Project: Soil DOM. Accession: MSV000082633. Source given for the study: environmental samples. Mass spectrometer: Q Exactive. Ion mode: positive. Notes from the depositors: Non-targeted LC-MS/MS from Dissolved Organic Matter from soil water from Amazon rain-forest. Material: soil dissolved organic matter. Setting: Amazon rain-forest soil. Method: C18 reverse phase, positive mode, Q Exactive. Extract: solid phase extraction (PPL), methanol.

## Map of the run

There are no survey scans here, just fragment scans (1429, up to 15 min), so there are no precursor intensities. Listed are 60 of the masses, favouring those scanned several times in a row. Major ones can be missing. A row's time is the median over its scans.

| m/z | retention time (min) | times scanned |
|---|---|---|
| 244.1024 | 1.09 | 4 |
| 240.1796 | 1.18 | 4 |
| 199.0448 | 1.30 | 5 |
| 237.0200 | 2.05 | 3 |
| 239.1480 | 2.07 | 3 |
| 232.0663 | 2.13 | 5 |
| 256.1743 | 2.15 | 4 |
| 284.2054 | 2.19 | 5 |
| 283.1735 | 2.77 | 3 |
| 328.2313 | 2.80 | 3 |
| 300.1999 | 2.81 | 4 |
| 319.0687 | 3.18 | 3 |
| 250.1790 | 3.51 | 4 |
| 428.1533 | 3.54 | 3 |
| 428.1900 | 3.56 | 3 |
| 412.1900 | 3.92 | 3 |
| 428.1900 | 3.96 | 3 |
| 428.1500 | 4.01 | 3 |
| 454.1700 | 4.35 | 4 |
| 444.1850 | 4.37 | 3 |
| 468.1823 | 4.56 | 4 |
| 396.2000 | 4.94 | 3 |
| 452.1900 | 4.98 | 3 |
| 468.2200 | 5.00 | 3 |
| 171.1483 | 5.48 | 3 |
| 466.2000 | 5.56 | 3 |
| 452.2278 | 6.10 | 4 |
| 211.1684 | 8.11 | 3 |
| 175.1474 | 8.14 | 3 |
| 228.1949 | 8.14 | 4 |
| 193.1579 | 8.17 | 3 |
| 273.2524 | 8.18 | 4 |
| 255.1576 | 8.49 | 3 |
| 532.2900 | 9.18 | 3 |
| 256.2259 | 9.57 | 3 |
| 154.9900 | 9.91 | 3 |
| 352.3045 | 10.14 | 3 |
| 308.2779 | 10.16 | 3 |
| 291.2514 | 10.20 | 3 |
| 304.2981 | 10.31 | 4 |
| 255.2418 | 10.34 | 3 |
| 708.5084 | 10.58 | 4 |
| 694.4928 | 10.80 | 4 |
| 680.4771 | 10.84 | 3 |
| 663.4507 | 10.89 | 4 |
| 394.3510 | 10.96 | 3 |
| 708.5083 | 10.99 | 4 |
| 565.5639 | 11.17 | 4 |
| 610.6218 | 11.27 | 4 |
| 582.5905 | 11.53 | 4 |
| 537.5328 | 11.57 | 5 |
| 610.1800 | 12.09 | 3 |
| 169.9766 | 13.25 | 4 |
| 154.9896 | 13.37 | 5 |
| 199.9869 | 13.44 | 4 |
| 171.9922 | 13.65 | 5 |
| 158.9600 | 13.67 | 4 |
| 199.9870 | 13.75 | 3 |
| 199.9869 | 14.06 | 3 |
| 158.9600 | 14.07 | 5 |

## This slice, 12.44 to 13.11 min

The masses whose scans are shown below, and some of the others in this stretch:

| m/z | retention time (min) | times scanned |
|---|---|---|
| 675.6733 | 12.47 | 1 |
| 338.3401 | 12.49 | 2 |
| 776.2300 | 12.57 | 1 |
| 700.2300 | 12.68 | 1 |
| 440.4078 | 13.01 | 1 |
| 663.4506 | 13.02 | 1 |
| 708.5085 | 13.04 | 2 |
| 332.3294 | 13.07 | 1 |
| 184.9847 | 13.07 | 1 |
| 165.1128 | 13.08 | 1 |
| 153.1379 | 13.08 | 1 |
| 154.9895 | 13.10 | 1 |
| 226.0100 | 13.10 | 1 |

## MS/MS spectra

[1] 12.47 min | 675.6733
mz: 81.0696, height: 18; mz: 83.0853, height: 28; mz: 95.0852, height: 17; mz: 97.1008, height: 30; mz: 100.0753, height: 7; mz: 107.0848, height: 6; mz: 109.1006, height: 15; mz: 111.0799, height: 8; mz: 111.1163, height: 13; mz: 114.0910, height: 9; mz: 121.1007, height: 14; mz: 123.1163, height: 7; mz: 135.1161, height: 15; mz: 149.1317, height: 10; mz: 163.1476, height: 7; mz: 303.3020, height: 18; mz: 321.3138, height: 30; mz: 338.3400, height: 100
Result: Composition C44H87N2O2+; not identified further. Class: Fatty Acyls.
Peaks: m/z 81.0696 C6H9+; m/z 83.0853 C6H11+; m/z 95.0852 C7H11+; m/z 97.1008 C7H13+; m/z 100.0753 C5H10NO+; m/z 107.0848 C8H11+; m/z 109.1006 C8H13+; m/z 111.0799 C7H11O+; m/z 111.1163 C8H15+; m/z 114.0910 C6H12NO+; m/z 121.1007 C9H13+; m/z 123.1163 C9H15+; m/z 135.1161 C10H15+; m/z 149.1317 C11H17+; m/z 163.1476 C12H19+; m/z 321.3138 C22H41O+; m/z 338.3400 C22H44NO+

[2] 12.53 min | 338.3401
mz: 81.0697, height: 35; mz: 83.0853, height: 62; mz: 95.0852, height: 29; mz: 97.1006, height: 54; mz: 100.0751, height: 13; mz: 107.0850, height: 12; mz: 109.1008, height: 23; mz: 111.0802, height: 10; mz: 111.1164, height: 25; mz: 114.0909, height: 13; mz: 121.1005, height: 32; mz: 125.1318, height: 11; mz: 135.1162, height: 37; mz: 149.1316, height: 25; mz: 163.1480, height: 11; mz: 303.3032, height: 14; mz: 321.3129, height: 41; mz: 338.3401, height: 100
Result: Composition C22H44NO+; not identified further. Possibly formed in the source.
Peaks: m/z 81.0697 C6H9+; m/z 83.0853 C6H11+; m/z 95.0852 C7H11+; m/z 97.1006 C7H13+; m/z 100.0751 C5H10NO+; m/z 107.0850 C8H11+; m/z 109.1008 C8H13+; m/z 111.0802 C7H11O+; m/z 111.1164 C8H15+; m/z 114.0909 C6H12NO+; m/z 121.1005 C9H13+; m/z 125.1318 C9H17+; m/z 135.1162 C10H15+; m/z 149.1316 C11H17+; m/z 163.1480 C12H19+; m/z 303.3032 C22H39+ loss of H2O + NH3; m/z 321.3129 C22H41O+ loss of NH3; m/z 338.3401 precursor

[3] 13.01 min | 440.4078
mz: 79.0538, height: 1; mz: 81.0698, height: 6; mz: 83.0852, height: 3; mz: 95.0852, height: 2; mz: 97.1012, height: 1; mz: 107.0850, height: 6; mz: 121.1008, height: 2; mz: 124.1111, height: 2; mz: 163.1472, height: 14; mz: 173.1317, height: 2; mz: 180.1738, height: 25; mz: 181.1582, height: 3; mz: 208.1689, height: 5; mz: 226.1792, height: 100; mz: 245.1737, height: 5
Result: Best formula C27H53NO3 as [M+H]+; not identified further.
Peaks: m/z 81.0698 C6H9+; m/z 107.0850 C8H11+; m/z 163.1472 C12H19+; m/z 180.1738 C12H22N+; m/z 208.1689 C13H22NO+; m/z 226.1792 C13H24NO2+

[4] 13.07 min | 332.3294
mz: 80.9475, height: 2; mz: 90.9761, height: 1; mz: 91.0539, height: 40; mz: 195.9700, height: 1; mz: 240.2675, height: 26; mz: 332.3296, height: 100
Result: [M]+ of C23H42N: Benzyl-dimethyl-tetradecylammonium, CCCCCCCCCCCCCC[N+](C)(C)Cc1ccccc1, or an isomer much like it. Class: Benzene and substituted derivatives.
Peaks: m/z 91.0539 C7H7+; m/z 240.2675 C16H34N+ loss of C7H8; m/z 332.3296 precursor

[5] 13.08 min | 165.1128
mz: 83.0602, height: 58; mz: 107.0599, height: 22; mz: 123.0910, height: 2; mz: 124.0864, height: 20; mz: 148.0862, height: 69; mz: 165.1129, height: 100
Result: Composition C8H13N4+; not identified further.
Peaks: m/z 83.0602 C4H7N2+ loss of C4H6N2; m/z 107.0599 C6H7N2+ loss of C2H6N2; m/z 124.0864 C6H10N3+ loss of C2H3N; m/z 148.0862 C8H10N3+ loss of NH3; m/z 165.1129 precursor

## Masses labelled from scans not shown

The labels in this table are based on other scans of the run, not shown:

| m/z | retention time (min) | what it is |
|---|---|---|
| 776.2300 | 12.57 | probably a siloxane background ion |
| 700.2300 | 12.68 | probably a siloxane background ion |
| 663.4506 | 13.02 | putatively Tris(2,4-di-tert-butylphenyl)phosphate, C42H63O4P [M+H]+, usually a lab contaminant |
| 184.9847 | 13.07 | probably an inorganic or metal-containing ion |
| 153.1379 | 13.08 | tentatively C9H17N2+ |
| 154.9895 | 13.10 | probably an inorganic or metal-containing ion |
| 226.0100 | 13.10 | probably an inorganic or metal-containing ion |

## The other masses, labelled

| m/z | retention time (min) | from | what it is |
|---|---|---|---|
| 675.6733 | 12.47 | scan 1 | C44H87N2O2+ |
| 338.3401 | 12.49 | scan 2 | C22H44NO+ |
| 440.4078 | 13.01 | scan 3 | probably C27H53NO3 [M+H]+ |
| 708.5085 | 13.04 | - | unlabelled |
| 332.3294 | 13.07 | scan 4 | Benzyl-dimethyl-tetradecylammonium or an isomer, C23H42N [M]+, usually a lab contaminant |
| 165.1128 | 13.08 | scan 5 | C8H13N4+ |